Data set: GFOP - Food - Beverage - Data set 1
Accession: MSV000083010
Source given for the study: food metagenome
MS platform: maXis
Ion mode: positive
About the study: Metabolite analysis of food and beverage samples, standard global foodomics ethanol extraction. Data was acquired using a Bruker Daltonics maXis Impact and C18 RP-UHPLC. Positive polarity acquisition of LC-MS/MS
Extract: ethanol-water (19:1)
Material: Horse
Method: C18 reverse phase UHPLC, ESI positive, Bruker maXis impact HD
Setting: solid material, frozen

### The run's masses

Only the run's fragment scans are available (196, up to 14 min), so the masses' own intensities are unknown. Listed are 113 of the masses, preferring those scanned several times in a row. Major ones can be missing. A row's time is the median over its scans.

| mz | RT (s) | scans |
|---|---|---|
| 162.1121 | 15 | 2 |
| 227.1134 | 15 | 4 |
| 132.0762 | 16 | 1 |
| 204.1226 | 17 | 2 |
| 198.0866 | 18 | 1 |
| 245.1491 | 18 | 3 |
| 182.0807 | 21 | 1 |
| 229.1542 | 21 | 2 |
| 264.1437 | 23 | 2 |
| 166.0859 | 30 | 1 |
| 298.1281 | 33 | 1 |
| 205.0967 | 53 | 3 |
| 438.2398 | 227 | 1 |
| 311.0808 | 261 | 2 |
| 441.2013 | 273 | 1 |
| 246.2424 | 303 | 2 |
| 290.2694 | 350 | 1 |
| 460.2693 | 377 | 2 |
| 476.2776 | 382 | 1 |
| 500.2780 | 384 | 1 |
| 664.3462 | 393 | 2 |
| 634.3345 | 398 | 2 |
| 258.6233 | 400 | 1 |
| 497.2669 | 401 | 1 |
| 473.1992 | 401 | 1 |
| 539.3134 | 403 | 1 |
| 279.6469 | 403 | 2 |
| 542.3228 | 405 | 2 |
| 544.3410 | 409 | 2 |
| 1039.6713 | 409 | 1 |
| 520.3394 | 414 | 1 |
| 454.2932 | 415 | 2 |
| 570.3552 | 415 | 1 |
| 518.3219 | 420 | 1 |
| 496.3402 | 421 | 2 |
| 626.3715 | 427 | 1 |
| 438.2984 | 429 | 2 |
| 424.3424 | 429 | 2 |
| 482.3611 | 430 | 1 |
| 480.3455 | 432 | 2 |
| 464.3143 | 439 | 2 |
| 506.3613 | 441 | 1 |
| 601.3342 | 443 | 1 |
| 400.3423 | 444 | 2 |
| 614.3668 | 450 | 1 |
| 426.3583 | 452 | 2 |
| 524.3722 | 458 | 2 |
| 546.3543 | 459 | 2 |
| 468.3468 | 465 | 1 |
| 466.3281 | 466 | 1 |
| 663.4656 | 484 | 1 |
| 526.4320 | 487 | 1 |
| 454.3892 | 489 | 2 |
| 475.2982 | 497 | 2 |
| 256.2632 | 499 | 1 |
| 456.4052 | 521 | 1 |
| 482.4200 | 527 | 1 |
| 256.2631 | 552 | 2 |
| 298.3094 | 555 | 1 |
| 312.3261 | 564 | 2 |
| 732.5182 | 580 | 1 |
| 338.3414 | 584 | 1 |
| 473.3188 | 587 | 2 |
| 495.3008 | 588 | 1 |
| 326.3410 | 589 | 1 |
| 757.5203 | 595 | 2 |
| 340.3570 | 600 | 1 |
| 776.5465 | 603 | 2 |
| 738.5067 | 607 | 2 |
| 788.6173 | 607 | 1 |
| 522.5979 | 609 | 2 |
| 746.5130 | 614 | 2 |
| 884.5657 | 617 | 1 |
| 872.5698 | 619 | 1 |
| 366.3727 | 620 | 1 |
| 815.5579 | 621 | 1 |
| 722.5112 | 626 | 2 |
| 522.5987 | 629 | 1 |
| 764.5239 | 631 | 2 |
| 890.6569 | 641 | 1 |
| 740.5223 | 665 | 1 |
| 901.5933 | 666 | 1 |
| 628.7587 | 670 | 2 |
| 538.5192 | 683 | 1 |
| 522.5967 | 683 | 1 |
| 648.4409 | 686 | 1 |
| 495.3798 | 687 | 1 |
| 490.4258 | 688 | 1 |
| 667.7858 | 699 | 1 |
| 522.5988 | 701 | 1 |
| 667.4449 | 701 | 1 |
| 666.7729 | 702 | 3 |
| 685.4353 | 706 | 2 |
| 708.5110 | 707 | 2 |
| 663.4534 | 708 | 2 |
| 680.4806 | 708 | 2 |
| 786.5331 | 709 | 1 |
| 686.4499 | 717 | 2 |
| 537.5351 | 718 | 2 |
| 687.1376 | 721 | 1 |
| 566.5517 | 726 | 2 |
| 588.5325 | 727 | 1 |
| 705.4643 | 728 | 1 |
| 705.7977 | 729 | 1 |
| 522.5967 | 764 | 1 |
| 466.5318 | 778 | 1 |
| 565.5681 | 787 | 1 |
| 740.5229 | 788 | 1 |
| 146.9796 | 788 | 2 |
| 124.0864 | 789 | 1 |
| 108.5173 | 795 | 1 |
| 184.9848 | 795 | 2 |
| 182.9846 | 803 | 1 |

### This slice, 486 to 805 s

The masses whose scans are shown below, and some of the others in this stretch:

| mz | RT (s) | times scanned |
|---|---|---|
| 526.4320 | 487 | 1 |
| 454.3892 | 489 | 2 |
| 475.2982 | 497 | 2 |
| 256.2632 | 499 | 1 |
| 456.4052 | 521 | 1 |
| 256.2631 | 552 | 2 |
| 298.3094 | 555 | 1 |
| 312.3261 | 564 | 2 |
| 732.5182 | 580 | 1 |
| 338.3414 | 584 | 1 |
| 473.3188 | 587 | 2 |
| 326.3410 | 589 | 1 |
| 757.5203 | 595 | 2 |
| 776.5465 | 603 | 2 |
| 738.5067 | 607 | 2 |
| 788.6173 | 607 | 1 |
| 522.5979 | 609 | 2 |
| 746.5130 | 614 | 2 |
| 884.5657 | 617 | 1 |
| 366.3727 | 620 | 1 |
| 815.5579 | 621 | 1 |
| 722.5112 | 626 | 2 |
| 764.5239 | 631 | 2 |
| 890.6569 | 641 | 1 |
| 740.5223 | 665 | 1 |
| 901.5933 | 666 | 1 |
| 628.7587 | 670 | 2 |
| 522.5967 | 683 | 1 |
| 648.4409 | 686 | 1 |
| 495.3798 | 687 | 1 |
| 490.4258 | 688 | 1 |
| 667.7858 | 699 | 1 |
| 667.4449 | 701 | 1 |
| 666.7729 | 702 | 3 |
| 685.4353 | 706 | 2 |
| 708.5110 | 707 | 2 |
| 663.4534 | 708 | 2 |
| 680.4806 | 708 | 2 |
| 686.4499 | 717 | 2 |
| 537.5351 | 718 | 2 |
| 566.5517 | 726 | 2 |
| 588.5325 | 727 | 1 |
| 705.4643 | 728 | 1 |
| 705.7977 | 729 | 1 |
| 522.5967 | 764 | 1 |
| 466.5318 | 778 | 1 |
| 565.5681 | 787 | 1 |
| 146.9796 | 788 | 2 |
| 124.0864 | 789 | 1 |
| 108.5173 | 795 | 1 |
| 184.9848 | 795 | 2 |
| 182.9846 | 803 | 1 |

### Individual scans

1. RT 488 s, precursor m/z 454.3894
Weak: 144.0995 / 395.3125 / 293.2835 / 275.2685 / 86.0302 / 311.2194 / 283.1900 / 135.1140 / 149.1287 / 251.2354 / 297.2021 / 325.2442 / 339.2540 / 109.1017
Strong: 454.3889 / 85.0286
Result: A weak lead: CAR 20:1, C27H52NO4, [M]+.
Fragment ions:
  85.0286 = C4H5O2+
  251.2354 = C17H31O+
  283.1900 = C16H27O4+
  293.2835 = C20H37O+
  311.2194 = C18H31O4+
  395.3125 = C24H43O4+
  454.3889 = precursor

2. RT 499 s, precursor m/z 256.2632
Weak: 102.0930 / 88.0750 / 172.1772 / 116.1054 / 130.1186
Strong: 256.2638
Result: Likely formula C16H33NO ([M+H]+, ion C16H34NO+).

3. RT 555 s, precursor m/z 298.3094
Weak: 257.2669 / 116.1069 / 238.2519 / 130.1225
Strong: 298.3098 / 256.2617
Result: Likely formula C19H39NO ([M+H]+, ion C19H40NO+).
Fragment ions:
  116.1069 = C6H14NO+
  130.1225 = C7H16NO+
  238.2519 = C16H32N+
  256.2617 = C16H34NO+
  298.3098 = precursor

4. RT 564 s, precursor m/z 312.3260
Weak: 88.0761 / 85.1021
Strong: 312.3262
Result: Likely formula C20H41NO ([M+H]+, ion C20H42NO+).
Fragment ions:
  85.1021 = C6H13+
  88.0761 = C4H10NO+
  312.3262 = precursor

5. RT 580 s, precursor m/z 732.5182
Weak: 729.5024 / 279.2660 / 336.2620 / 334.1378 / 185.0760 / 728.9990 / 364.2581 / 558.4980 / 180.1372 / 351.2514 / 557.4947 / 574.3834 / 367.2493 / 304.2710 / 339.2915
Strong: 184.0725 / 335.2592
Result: Tentative composition C39H75NO9P+.
Fragment ions:
  180.1372 = C11H18NO+
  184.0725 = C5H15NO4P+
  279.2660 = C19H35O+
  335.2592 = C21H35O3+
  351.2514 = C21H35O4+
  364.2581 = C18H39NO4P+
  557.4947 = C37H65O3+
  558.4980 = C33H69NO3P+

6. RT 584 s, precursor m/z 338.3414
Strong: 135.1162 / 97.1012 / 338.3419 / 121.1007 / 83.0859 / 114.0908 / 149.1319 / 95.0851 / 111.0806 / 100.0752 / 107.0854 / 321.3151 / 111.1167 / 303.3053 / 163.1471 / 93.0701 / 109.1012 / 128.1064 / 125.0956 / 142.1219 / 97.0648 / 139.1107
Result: Likely formula C22H43NO ([M+H]+, ion C22H44NO+). Class: Fatty Acyls.
Fragment ions:
  83.0859 = C6H11+
  93.0701 = C7H9+
  95.0851 = C7H11+
  97.0648 = C6H9O+
  97.1012 = C7H13+
  100.0752 = C5H10NO+
  107.0854 = C8H11+
  109.1012 = C8H13+
  111.0806 = C7H11O+
  111.1167 = C8H15+
  114.0908 = C6H12NO+
  121.1007 = C9H13+
  125.0956 = C8H13O+
  128.1064 = C7H14NO+
  135.1162 = C10H15+
  139.1107 = C9H15O+
  142.1219 = C8H16NO+
  149.1319 = C11H17+
  163.1471 = C12H19+
  303.3053 = C22H39+
  321.3151 = C22H41O+
  338.3419 = precursor

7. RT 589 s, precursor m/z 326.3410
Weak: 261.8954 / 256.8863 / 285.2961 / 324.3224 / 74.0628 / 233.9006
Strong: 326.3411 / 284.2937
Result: Tentative composition C21H44NO+.

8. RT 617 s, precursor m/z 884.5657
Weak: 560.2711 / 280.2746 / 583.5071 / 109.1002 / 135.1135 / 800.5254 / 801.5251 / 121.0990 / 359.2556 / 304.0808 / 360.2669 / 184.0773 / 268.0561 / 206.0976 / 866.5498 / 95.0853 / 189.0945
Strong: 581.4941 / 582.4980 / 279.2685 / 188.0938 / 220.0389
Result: Likely formula C47H82NO12P ([M+H]+, ion C47H83NO12P+).
Ranked candidates for C47H82NO12P [M+H]+:
  CCC=CCC=CCC=CCC=CCC=CCCCC(=O)OC(COC=CCCCCCCCCCCCCCC)COP(=O)(O)OCCNCC1(O)OCC(O)C(O)C1O (in silico), p=0.17
  other, p=0.83
Fragment ions:
  95.0853 = C7H11+
  109.1002 = C8H13+
  206.0976 = C15H12N+
  268.0561 = C8H15NO7P+
  279.2685 = C19H35O+
  359.2556 = C23H35O3+
  583.5071 = C39H67O3+
  801.5251 = C43H78O11P+
  866.5498 = C47H81NO11P+

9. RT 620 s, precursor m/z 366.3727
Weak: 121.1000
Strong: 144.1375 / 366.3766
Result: Likely formula C24H47NO ([M+H]+, ion C24H48NO+). This scan alone may not settle the call.
Fragment ions:
  121.1000 = C9H13+
  144.1375 = C8H18NO+
  366.3766 = precursor

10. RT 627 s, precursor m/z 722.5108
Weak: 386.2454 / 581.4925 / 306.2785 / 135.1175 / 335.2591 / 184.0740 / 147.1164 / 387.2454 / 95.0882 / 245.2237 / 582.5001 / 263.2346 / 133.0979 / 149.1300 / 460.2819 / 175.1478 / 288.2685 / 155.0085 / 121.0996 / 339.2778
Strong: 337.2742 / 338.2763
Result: A weak lead: PE O-36:6, C41H72NO7P, [M+H]+.
Fragment ions:
  135.1175 = C10H15+
  147.1164 = C11H15+
  306.2785 = C20H36NO+
  335.2591 = C21H35O3+
  337.2742 = C21H37O3+
  581.4925 = C39H65O3+

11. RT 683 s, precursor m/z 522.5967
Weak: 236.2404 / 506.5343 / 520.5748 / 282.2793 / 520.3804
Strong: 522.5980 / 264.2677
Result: Tentative composition C36H76N+. This scan alone may not settle the call.

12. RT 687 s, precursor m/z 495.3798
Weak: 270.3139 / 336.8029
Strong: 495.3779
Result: Composition C31H52NaO3+; not identified further. Another ion of the same compound would help confirm this.

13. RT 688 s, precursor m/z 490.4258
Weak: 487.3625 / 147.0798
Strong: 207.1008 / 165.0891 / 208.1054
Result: [M+NH4]+ of C31H52O3; probably alpha-TOCHOPHERYL ACETATE, CC(=O)Oc1c(C)c(C)c2c(c1C)CCC(C)(CCCC(C)CCCC(C)CCCC(C)C)O2 or a near isomer. This scan alone may not settle the call.
Ranked candidates for C31H52O3 [M+NH4]+:
  alpha-TOCHOPHERYL ACETATE, CC(=O)Oc1c(C)c(C)c2c(c1C)CCC(C)(CCCC(C)CCCC(C)CCCC(C)C)O2, p=0.34
  C=C(CCCC(C)CCCC(C)CCCC(C)C)CCc1c(C)c(OC(C)=O)c(C)c(C)c1O, p=0.16
  CCCCCCCCCCCCCCCCC1(C)CCc2c(C)c(OC(C)=O)c(C)c(C)c2O1, p=0.11
  CC(=O)Oc1c(C)c(C)c2c(c1C)CCC(C)(CCCCC(C)CCCC(C)CCC(C)C)O2, p=0.10
  CCC(C)CCCC(C)CCCC(C)CCC1(C)CCc2c(C)c(OC(C)=O)c(C)c(C)c2O1, p=0.04
  other, p=0.25
Fragment ions:
  147.0798 = C10H11O+
  207.1008 = C12H15O3+

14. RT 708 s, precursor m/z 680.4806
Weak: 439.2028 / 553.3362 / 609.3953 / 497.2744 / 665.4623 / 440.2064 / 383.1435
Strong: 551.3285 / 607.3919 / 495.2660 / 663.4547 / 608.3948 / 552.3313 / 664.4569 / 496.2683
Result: Likely Tris(2,4-di-tert-butylphenyl)phosphate, CC(C)(C)c1ccc(OP(=O)(Oc2ccc(C(C)(C)C)cc2C(C)(C)C)Oc2ccc(C(C)(C)C)cc2C(C)(C)C)c(C(C)(C)C)c1 (C42H63O4P, [M+NH4]+). Class: Organic phosphoric acids and derivatives.
Ranked candidates for C42H63O4P [M+NH4]+:
  Tris(2,4-di-tert-butylphenyl)phosphate, CC(C)(C)c1ccc(OP(=O)(Oc2ccc(C(C)(C)C)cc2C(C)(C)C)Oc2ccc(C(C)(C)C)cc2C(C)(C)C)c(C(C)(C)C)c1, p=0.80
  other, p=0.20
Fragment ions:
  439.2028 = C26H32O4P+
  495.2660 = C30H40O4P+
  551.3285 = C34H48O4P+
  607.3919 = C38H56O4P+
  663.4547 = C42H64O4P+

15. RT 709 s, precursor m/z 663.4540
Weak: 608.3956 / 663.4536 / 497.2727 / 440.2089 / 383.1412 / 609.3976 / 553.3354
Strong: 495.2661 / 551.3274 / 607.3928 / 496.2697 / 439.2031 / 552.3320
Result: Appears at about the same time as scan 14, and together they fit one molecule, C42H63O4P, as [M+NH4]+ there and [M+H]+ here. C42H63O4P, seen as [M+H]+. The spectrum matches Tris(2,4-di-tert-butylphenyl)phosphate, CC(C)(C)c1ccc(OP(=O)(Oc2ccc(C(C)(C)C)cc2C(C)(C)C)Oc2ccc(C(C)(C)C)cc2C(C)(C)C)c(C(C)(C)C)c1 (MSI level 2). Compound class: Organic phosphoric acids and derivatives.
Fragment ions:
  383.1412 = C22H24O4P+
  439.2031 = C26H32O4P+
  495.2661 = C30H40O4P+
  551.3274 = C34H48O4P+
  607.3928 = C38H56O4P+
  663.4536 = precursor

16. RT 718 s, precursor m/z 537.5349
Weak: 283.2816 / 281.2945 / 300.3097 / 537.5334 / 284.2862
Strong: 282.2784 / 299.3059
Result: [M+H]+ of C34H68N2O2; a weak lead is N-[2-(hexadecanoylamino)ethyl]hexadecanamide, CCCCCCCCCCCCCCCC(=O)NCCNC(=O)CCCCCCCCCCCCCCC or something close to it. Class: Fatty Acyls.
Fragment ions:
  281.2945 = C18H37N2+
  282.2784 = C18H36NO+
  299.3059 = C18H39N2O+
  537.5334 = precursor

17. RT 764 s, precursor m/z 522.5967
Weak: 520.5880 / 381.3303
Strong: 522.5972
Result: Composition C36H76N+; not identified further. This scan alone may not settle the call.

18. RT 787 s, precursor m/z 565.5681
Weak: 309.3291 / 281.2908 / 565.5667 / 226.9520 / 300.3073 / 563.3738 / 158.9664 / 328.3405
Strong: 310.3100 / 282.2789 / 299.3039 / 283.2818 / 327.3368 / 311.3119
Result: Tentative composition C36H73N2O2+. This scan alone may not settle the call.
Ranked candidates for C36H72N2O2 [M+H]+:
  N-[2-(hexadecanoylamino)ethyl]octadecanamide, CCCCCCCCCCCCCCCCCC(=O)NCCNC(=O)CCCCCCCCCCCCCCC, p=0.19
  N-[4-(hexadecanoylamino)butyl]hexadecanamide, CCCCCCCCCCCCCCCC(=O)NCCCCNC(=O)CCCCCCCCCCCCCCC, p=0.11
  other, p=0.70
Fragment ions:
  282.2789 = C18H36NO+
  299.3039 = C18H39N2O+
  310.3100 = C20H40NO+
  327.3368 = C20H43N2O+
  565.5667 = precursor

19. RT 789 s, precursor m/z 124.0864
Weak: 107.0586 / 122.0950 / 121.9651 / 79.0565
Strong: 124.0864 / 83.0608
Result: Composition C6H10N3+; not identified further. This scan alone may not settle the call.

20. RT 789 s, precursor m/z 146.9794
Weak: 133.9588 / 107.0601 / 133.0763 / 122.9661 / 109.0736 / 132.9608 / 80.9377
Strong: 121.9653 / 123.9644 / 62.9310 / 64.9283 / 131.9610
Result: Reads as inorganic or metal-containing ion.

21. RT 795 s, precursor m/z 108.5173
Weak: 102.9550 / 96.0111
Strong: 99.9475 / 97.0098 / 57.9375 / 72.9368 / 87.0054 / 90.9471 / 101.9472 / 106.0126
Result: Reads as inorganic or metal-containing ion. This scan alone may not settle the call.

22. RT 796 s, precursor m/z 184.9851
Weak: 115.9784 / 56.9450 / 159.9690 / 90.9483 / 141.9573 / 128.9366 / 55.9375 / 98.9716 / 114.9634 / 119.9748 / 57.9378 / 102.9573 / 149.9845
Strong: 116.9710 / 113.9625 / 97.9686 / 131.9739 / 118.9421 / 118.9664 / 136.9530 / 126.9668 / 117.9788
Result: Reads as inorganic or metal-containing ion.

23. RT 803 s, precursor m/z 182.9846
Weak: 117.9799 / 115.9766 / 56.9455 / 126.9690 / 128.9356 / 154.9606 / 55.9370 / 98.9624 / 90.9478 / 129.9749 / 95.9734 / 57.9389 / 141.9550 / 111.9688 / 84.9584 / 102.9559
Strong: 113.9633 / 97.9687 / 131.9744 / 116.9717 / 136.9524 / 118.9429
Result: Reads as inorganic or metal-containing ion.

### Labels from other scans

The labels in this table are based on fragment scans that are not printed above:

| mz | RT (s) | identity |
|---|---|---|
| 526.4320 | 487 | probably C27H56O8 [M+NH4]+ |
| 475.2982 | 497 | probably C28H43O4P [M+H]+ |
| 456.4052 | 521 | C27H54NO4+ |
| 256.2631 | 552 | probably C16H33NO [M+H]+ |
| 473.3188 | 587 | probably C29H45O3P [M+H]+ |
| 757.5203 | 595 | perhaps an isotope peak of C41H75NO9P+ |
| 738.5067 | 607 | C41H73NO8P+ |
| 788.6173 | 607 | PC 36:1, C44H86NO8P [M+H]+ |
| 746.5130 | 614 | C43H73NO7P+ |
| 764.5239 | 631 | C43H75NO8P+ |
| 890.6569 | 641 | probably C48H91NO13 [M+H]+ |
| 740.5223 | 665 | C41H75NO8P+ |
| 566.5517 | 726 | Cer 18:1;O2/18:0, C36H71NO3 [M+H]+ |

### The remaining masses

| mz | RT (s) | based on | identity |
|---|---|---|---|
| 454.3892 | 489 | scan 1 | tentatively CAR 20:1, C27H52NO4 [M]+ |
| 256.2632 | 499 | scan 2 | probably C16H33NO [M+H]+ |
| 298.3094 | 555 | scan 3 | probably C19H39NO [M+H]+ |
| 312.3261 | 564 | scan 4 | probably C20H41NO [M+H]+ |
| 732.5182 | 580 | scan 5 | tentatively C39H75NO9P+ |
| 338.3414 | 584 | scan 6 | probably C22H43NO [M+H]+ |
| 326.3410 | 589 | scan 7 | tentatively C21H44NO+ |
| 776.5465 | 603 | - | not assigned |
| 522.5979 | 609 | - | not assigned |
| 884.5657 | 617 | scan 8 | probably C47H82NO12P [M+H]+ |
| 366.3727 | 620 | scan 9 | probably C24H47NO [M+H]+ |
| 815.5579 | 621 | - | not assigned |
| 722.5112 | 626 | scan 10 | tentatively PE O-36:6, C41H72NO7P [M+H]+ |
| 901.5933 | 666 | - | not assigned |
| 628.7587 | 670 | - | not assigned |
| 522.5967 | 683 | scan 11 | tentatively C36H76N+ |
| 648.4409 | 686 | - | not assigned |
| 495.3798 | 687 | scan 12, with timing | probably [M+Na]+ of the molecule that gives 490.4258 (likely alpha-TOCHOPHERYL ACETATE or an isomer) |
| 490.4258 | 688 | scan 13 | likely alpha-TOCHOPHERYL ACETATE or an isomer, C31H52O3 [M+NH4]+ |
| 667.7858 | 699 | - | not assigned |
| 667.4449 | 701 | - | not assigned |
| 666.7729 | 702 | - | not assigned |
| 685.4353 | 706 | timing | probably [M+Na]+ of the molecule that gives 663.4534 (putatively Tris(2,4-di-tert-butylphenyl)phosphate), usually a lab contaminant |
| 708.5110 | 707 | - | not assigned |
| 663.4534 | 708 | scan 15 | putatively Tris(2,4-di-tert-butylphenyl)phosphate, C42H63O4P [M+H]+, usually a lab contaminant |
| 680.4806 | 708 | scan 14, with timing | probably [M+NH4]+ of the molecule that gives 663.4534 (putatively Tris(2,4-di-tert-butylphenyl)phosphate), usually a lab contaminant |
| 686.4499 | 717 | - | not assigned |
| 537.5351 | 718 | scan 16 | tentatively N-[2-(hexadecanoylamino)ethyl]hexadecanamide or an isomer, C34H68N2O2 [M+H]+, usually a lab contaminant |
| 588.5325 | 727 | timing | probably [M+Na]+ of the molecule that gives 566.5517 (Cer 18:1;O2/18:0) |
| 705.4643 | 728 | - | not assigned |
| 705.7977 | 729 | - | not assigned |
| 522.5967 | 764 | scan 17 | probably C36H76N+ |
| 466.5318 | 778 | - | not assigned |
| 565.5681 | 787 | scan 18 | tentatively C36H73N2O2+ |
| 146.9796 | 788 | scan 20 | probably an inorganic or metal-containing ion |
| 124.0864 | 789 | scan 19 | probably C6H10N3+ |
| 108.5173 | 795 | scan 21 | probably an inorganic or metal-containing ion |
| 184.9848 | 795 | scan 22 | probably an inorganic or metal-containing ion |
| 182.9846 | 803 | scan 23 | probably an inorganic or metal-containing ion |

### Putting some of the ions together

- At 688 s, 2 masses probably come from one molecule, likely alpha-TOCHOPHERYL ACETATE or an isomer (C31H52O3): 490.4258 [M+NH4]+ and 495.3798 [M+Na]+.
- At 708 s, 3 masses probably come from one molecule, putatively Tris(2,4-di-tert-butylphenyl)phosphate (C42H63O4P), usually a lab contaminant: 663.4534 [M+H]+, 685.4353 [M+Na]+ and 680.4806 [M+NH4]+.
- At 726 s, 2 masses probably come from one molecule, Cer 18:1;O2/18:0 (C36H71NO3): 566.5517 [M+H]+ and 588.5325 [M+Na]+.